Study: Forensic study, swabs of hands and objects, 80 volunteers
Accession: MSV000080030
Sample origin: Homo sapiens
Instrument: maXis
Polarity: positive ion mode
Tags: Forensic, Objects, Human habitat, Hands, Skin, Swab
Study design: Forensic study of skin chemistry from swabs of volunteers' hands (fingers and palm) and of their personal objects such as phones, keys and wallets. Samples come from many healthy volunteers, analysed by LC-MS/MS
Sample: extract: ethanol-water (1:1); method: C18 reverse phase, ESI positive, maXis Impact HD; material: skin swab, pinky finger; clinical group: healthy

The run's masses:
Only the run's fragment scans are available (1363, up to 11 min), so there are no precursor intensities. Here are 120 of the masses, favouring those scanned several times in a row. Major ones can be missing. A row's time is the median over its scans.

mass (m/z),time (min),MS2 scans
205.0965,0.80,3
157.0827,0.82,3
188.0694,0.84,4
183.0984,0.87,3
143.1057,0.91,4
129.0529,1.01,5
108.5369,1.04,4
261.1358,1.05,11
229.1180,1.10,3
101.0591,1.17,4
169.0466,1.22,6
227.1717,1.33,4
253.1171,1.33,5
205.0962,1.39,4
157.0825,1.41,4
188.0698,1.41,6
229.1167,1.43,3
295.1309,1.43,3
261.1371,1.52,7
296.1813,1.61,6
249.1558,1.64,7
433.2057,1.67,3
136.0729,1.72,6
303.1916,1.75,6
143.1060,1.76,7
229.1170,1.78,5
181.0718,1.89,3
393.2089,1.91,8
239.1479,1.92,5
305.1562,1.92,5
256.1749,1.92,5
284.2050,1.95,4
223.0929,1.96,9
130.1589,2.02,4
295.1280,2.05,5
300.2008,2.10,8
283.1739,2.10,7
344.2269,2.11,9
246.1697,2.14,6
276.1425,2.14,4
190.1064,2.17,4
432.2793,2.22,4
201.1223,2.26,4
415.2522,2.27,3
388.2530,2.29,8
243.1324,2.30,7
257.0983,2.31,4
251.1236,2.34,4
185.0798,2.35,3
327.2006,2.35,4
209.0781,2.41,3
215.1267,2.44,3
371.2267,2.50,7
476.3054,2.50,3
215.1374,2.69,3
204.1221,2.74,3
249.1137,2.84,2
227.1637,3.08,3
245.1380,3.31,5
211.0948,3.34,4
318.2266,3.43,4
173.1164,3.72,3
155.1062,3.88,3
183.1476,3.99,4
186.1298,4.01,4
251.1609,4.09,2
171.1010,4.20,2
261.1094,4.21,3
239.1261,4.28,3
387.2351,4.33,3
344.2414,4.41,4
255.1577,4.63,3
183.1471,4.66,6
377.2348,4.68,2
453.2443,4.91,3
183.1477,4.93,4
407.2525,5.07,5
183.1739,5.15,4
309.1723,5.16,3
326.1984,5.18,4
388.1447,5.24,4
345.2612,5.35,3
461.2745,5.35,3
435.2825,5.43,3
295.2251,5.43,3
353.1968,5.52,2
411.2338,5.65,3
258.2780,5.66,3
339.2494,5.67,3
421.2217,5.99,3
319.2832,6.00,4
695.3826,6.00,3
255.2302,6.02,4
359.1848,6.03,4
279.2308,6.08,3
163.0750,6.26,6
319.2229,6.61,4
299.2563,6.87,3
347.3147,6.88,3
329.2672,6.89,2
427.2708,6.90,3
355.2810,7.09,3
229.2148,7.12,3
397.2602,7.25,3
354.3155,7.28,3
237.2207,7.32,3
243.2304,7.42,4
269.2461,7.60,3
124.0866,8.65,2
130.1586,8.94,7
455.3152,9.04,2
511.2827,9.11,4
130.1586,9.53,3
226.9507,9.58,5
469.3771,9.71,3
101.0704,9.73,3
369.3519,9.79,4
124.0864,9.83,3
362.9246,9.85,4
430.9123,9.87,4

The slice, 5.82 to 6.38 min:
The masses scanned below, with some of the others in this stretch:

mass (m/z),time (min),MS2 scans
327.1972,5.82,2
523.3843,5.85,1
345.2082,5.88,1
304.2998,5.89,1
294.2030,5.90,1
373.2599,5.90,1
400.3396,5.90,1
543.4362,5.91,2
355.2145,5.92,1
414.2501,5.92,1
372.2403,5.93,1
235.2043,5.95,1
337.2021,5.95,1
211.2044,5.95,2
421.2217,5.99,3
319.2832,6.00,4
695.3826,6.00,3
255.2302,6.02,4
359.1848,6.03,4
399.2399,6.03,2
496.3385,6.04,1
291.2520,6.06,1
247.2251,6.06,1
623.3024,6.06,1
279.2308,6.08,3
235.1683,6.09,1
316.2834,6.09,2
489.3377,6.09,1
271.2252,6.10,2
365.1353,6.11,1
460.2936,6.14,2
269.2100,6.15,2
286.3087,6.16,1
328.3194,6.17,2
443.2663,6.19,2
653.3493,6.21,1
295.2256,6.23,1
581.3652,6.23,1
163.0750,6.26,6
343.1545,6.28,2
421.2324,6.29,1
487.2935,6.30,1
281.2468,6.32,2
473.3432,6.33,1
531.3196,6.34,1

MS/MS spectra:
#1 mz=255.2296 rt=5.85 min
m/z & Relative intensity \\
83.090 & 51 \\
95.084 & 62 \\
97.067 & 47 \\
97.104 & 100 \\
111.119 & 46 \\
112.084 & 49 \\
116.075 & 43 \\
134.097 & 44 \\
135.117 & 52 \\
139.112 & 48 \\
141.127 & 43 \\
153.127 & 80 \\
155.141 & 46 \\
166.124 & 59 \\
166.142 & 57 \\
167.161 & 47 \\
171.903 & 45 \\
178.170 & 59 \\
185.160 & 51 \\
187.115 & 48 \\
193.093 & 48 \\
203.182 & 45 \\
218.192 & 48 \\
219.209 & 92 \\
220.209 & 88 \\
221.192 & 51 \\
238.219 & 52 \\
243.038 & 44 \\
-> Composition C16H31O2+; not identified further. A better scan would help confirm this. Some main peaks are unassigned, so the spectrum may be mixed.

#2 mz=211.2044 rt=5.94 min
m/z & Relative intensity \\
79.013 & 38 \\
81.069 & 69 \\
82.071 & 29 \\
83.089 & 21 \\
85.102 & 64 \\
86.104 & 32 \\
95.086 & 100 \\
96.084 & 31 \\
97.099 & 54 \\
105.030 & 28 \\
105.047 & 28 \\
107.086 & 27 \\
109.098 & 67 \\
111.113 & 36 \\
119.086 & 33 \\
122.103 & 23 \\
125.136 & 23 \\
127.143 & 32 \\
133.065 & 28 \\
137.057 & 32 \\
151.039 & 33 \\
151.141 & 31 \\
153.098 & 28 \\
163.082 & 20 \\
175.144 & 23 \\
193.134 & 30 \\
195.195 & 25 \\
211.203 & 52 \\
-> Low-mass fragments fit 95.086 C7H11+, 81.069 C6H9+.

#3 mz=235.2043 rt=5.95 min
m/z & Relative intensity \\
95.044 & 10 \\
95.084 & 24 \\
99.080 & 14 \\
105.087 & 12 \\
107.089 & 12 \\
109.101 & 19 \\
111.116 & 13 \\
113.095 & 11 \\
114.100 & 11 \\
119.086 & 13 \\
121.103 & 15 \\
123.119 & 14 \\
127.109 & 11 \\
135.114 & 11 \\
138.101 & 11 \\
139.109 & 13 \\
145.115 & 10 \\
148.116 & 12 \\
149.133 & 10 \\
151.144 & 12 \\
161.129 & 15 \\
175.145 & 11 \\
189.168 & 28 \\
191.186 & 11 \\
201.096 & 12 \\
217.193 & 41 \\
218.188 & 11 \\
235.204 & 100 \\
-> Composition C16H27O+; not identified further.

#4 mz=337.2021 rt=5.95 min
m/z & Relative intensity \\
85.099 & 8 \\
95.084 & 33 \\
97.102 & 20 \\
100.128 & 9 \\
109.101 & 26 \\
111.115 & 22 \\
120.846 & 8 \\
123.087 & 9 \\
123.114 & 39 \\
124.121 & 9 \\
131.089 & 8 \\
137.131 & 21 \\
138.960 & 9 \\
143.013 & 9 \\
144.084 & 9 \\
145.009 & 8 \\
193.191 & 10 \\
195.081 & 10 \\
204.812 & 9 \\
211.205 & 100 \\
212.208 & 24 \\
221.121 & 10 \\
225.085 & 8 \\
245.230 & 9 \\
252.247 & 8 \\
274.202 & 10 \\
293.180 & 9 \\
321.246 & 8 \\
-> Best ion formula, uncertain: C16H33O5S+. Another ion of the same compound would help confirm this.
Peaks:
  95.084 C7H11+
  97.102 C7H13+
  109.101 C8H13+
  131.089 C7H15S+
  211.205 C14H27O+
  221.121 C10H21O3S+

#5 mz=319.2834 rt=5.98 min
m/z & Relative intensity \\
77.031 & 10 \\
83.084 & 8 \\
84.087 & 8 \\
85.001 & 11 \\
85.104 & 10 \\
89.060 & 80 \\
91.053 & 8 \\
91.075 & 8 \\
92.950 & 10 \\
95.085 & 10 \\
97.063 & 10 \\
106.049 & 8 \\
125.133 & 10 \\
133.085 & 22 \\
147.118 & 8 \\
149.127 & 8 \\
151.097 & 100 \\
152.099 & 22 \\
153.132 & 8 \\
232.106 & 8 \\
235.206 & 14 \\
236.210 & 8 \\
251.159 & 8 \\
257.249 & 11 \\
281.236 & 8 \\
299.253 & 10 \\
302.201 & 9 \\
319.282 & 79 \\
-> Composition C18H39O4+; not identified further. Likely class: Organooxygen compounds.
Peaks:
  83.084 C6H11+
  91.053 C7H7+
  91.075 C4H11O2+
  95.085 C7H11+
  151.097 C6H15O4+
  235.206 C16H27O+
  319.282 precursor
Chance of each structure for C18H38O4 [M+H]+:
  Triethylene Glycol Monododecyl Ether, CCCCCCCCCCCCOCCOCCOCCO, p=18%
  2-[2-[2-(4-methylundecoxy)ethoxy]ethoxy]ethanol, CCCCCCCC(C)CCCOCCOCCOCCO, p=4%
  not listed, p=78%

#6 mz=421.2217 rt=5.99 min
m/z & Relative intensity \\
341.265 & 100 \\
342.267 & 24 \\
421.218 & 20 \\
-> [M+Na]+ of C18H38O7S; a weak lead is 2-[2-(2-dodecoxyethoxy)ethoxy]ethyl hydrogen sulfate, CCCCCCCCCCCCOCCOCCOCCOS(=O)(=O)O or something close to it.
Peaks:
  341.265 C18H38NaO4+ (loss of SO3)
  421.218 precursor

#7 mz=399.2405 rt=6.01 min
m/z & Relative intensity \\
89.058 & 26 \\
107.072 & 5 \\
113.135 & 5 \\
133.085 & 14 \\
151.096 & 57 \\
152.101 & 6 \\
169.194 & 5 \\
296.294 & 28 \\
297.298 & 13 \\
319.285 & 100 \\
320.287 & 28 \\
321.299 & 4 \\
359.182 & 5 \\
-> Comes out with scan 6, and the two masses fit one molecule, C18H38O7S, as [M+Na]+ there and [M+H]+ here. The ion is then C18H39O7S+.
Peaks:
  89.058 C4H9O2+
  133.085 C6H13O3+
  151.096 C6H15O4+
  169.194 C12H25+
  319.285 C18H39O4+ (loss of SO3)
Chance of each structure for C18H38O7S [M+H]+:
  2-[2-(2-dodecoxyethoxy)ethoxy]ethyl hydrogen sulfate, CCCCCCCCCCCCOCCOCCOCCOS(=O)(=O)O, p=50%
  not listed, p=50%

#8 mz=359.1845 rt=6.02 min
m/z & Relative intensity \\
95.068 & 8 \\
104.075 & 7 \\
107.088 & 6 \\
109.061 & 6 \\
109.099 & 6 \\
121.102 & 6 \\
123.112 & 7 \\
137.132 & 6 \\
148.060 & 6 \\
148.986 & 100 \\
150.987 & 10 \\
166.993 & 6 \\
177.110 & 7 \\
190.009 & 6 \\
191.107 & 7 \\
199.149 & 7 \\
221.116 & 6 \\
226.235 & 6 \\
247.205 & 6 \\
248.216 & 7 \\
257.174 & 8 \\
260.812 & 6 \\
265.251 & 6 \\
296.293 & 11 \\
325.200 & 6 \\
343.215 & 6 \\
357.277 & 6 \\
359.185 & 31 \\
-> Low-mass fragments fit 137.132 C10H17+, 121.102 C9H13+.

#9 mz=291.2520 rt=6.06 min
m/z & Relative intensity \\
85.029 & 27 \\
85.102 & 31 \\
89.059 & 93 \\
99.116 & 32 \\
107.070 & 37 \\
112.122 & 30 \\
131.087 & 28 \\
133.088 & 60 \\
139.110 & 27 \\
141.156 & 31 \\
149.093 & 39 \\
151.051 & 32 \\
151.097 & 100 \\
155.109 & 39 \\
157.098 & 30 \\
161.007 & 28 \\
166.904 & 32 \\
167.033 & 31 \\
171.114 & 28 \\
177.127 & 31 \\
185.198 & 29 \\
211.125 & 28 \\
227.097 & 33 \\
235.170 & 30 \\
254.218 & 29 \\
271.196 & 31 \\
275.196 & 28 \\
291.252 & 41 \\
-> Likely formula C16H34O4 ([M+H]+, ion C16H35O4+). Some main peaks are unassigned, so the spectrum may be mixed.

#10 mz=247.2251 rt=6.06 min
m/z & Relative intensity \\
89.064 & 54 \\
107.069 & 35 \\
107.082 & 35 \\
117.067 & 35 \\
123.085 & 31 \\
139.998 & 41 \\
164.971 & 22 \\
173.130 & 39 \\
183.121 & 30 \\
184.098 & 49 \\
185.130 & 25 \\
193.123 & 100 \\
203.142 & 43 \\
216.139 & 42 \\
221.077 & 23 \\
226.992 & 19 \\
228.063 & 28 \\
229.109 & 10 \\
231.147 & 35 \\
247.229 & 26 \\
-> Composition C14H31O3+; not identified further. A better scan would help confirm this. Some main peaks are unassigned, so the spectrum may be mixed.

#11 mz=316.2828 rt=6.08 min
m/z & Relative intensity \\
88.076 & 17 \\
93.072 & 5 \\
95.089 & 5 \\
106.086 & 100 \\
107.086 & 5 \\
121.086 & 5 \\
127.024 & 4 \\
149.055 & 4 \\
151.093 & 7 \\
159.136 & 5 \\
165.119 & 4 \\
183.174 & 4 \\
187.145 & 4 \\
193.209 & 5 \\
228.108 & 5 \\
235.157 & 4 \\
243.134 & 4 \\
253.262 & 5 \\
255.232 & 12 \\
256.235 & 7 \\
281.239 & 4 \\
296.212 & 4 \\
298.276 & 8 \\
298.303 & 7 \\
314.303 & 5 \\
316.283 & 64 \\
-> Likely formula C18H37NO3 ([M+H]+, ion C18H38NO3+). Likely class: Fatty Acyls.
Peaks:
  88.076 C4H10NO+
  106.086 C4H12NO2+
  121.086 C5H13O3+
  183.174 C12H23O+
  255.232 C16H31O2+ (loss of C2H7NO)
  316.283 precursor

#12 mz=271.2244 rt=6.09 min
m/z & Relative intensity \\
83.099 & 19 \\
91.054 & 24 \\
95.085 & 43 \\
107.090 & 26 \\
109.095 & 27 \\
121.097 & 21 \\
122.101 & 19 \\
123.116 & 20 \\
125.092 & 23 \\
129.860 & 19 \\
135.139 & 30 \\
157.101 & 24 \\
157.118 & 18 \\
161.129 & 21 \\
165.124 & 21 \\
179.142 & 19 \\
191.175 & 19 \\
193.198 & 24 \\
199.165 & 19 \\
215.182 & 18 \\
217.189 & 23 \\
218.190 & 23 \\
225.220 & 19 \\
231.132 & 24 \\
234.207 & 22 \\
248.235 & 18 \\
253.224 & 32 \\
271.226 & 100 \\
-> Best ion formula, uncertain: C16H31O3+. A better scan would help confirm this. Some main peaks are unassigned, so the spectrum may be mixed.

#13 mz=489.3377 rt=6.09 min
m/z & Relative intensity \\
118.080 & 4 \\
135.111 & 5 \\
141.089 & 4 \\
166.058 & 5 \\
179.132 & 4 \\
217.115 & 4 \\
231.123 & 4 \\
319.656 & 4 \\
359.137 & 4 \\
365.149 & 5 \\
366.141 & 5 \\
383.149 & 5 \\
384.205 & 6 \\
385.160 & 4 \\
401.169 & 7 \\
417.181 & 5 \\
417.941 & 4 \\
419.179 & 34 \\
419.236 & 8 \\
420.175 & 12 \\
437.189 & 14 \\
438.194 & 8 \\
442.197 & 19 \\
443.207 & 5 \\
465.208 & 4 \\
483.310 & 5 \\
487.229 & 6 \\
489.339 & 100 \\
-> Low-mass fragments fit 135.111 C5H15N2O2+.

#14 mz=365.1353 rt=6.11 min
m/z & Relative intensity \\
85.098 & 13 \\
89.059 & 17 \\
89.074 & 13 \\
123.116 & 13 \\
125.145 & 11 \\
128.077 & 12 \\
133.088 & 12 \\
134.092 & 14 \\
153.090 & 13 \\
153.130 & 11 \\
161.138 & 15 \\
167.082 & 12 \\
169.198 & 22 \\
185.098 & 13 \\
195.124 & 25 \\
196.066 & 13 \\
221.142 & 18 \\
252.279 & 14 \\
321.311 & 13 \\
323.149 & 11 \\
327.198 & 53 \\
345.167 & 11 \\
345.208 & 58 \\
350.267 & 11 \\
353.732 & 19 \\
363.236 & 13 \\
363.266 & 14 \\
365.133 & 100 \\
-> Best ion formula, uncertain: C20H22NaO5+. Another ion of the same compound would help confirm this. Some main peaks are unassigned, so the spectrum may be mixed.

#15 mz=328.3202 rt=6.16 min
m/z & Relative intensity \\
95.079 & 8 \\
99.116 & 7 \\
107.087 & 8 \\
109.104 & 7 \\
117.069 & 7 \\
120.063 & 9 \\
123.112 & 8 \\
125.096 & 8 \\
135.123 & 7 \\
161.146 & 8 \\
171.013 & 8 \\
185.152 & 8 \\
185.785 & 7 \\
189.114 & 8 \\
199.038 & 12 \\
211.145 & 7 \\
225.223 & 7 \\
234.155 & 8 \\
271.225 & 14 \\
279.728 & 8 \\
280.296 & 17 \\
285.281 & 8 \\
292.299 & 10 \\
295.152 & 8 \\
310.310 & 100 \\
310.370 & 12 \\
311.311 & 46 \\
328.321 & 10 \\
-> Composition C20H42NO2+; not identified further.
Peaks:
  99.116 C7H15+
  125.096 C8H13O+
  185.152 C11H21O2+
  292.299 C20H38N+ (loss of 2 H2O)
  310.310 C20H40NO+ (loss of H2O)
  328.321 precursor
Chance of each structure for C20H41NO2 [M+H]+:
  N,N-Dimethylsphingosine, CCCCCCCCCCCCCC=CC(O)C(CO)N(C)C, p=14%
  2-(methylamino)nonadec-4-ene-1,3-diol, CCCCCCCCCCCCCCC=CC(O)C(CO)NC, p=4%
  not listed, p=82%

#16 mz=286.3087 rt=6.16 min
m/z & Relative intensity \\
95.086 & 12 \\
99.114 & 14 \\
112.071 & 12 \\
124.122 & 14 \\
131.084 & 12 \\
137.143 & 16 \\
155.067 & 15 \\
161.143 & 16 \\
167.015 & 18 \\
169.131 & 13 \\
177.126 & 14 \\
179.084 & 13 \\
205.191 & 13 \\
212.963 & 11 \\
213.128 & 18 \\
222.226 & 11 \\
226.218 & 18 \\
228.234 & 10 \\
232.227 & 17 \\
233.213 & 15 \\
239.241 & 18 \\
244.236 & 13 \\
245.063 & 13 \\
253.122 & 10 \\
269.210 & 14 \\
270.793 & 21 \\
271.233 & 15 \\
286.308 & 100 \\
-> Best ion formula, uncertain: C18H40NO+. A better scan would help confirm this. Some main peaks are unassigned, so the spectrum may be mixed.

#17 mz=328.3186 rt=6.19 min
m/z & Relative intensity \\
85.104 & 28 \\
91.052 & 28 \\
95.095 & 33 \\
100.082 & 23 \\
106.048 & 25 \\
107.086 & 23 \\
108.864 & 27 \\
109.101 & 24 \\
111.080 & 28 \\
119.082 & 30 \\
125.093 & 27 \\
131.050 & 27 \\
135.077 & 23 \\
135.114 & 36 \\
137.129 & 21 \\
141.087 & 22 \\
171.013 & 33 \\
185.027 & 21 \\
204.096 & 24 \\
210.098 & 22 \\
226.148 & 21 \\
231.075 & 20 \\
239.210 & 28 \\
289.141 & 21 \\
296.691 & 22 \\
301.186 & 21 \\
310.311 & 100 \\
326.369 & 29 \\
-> Best ion formula, uncertain: C20H42NO2+. Some main peaks are unassigned, so the spectrum may be mixed.

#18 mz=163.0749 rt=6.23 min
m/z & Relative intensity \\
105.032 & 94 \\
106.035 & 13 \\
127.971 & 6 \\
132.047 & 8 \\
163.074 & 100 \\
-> Composition C10H11O2+; not identified further. Possibly formed in the source.
Peaks:
  105.032 C7H5O+ (loss of C3H6O)
  163.074 precursor

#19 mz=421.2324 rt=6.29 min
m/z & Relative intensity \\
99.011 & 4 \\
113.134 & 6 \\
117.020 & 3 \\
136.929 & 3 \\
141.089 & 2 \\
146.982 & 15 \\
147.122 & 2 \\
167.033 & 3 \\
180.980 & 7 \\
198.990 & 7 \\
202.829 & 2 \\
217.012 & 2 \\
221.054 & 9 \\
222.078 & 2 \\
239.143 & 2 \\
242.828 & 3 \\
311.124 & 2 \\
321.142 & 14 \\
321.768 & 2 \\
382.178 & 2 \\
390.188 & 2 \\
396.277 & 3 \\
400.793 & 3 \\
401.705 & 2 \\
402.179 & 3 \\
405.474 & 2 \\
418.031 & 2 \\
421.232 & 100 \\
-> [M+Na]+ of C18H39O7P; best candidate, uncertain: Tri(butoxyethyl)phosphate, CCCCOCCOP(=O)(OCCOCCCC)OCCOCCCC.

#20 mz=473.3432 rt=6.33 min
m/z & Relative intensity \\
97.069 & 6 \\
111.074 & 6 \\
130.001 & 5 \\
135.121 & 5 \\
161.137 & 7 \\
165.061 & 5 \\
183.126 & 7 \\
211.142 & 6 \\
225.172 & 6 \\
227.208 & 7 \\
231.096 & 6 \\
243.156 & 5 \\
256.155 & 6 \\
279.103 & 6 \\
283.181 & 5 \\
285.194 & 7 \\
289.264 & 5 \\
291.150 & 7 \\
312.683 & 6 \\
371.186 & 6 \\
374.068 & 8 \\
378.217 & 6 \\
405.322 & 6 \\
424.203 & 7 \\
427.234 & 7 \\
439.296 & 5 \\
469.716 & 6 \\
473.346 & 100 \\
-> Best ion formula, uncertain: C24H50NaO7+. Another ion of the same compound would help confirm this.

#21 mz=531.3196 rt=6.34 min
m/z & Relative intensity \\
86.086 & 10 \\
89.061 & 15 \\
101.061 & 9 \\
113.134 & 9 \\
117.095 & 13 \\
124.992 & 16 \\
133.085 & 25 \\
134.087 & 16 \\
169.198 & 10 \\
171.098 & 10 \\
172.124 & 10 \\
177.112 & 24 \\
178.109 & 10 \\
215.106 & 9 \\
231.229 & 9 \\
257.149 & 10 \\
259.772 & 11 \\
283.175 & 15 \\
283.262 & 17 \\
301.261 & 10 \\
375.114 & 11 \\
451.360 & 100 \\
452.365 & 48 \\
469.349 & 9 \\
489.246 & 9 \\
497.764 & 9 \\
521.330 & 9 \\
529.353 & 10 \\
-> Best ion formula, uncertain: C24H51O10S+. A better scan would help confirm this.
Peaks:
  133.085 C6H13O3+
  177.112 C8H17O4+
  215.106 C14H15O2+
  283.175 C12H27O7+
  283.262 C18H35O2+
  451.360 C24H51O7+ (loss of SO3)
Chance of each structure for C24H50O10S [M+H]+:
  CCCCCCCCCCCCOCCOCCOCCOCCOCCOCCOS(=O)(=O)O, p=32%
  not listed, p=68%

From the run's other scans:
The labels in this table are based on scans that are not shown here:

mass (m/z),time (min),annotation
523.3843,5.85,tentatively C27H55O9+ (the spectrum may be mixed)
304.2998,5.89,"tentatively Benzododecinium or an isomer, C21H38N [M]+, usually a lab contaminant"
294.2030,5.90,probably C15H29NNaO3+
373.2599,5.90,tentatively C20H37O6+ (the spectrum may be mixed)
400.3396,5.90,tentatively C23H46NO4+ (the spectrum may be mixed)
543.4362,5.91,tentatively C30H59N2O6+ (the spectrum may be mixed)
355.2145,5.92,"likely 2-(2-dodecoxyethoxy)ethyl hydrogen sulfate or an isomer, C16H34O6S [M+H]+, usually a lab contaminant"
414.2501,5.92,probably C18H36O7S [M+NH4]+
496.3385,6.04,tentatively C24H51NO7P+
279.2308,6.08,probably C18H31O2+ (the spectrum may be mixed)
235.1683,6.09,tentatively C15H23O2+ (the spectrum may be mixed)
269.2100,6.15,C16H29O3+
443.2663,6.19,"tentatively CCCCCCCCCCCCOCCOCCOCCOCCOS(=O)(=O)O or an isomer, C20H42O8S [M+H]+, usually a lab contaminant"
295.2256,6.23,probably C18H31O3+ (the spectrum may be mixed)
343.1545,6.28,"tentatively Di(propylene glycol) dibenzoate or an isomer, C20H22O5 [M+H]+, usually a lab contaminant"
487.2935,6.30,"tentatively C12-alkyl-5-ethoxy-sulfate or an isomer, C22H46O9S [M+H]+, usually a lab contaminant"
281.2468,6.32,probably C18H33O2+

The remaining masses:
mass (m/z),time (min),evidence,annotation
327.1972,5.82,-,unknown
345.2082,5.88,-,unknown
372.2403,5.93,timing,"probably [M+NH4]+ of the molecule that gives 355.2145 (likely 2-(2-dodecoxyethoxy)ethyl hydrogen sulfate or an isomer), usually a lab contaminant"
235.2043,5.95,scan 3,probably C16H27O+
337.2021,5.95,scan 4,tentatively C16H33O5S+
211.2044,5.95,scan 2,unknown
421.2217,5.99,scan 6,"tentatively 2-[2-(2-dodecoxyethoxy)ethoxy]ethyl hydrogen sulfate or an isomer, C18H38O7S [M+Na]+, usually a lab contaminant"
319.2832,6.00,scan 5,C18H39O4+
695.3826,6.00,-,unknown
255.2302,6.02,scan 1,probably C16H31O2+ (the spectrum may be mixed)
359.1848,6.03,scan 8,unknown
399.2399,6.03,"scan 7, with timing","probably [M+H]+ of the molecule that gives 421.2217 (C18H38O7S), usually a lab contaminant"
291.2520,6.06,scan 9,probably C16H34O4 [M+H]+ (the spectrum may be mixed)
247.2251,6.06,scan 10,probably C14H31O3+ (the spectrum may be mixed)
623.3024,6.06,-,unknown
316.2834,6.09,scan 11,probably C18H37NO3 [M+H]+
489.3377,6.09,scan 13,unknown
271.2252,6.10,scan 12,tentatively C16H31O3+ (the spectrum may be mixed)
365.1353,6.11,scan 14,tentatively C20H22NaO5+ (the spectrum may be mixed)
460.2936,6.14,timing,"probably [M+NH4]+ of the molecule that gives 443.2663 (tentatively CCCCCCCCCCCCOCCOCCOCCOCCOS(=O)(=O)O or an isomer), usually a lab contaminant"
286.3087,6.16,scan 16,tentatively C18H40NO+ (the spectrum may be mixed)
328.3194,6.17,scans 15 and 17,C20H42NO2+
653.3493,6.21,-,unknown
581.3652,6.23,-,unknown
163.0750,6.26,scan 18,C10H11O2+
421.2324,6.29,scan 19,"tentatively Tri(butoxyethyl)phosphate, C18H39O7P [M+Na]+, usually a lab contaminant"
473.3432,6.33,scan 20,tentatively C24H50NaO7+
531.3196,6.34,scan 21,"tentatively C24H51O10S+, in a PEG-type series, so probably a contaminant"

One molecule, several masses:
- At 5.92 min, 2 masses probably come from one molecule, likely 2-(2-dodecoxyethoxy)ethyl hydrogen sulfate or an isomer (C16H34O6S), usually a lab contaminant: 355.2145 [M+H]+ and 372.2403 [M+NH4]+.
- At 5.99 min, 2 masses probably come from one molecule, tentatively 2-[2-(2-dodecoxyethoxy)ethoxy]ethyl hydrogen sulfate or an isomer (C18H38O7S), usually a lab contaminant: 421.2217 [M+Na]+ and 399.2399 [M+H]+.
- At 6.19 min, 2 masses probably come from one molecule, tentatively CCCCCCCCCCCCOCCOCCOCCOCCOS(=O)(=O)O or an isomer (C20H42O8S), usually a lab contaminant: 443.2663 [M+H]+ and 460.2936 [M+NH4]+.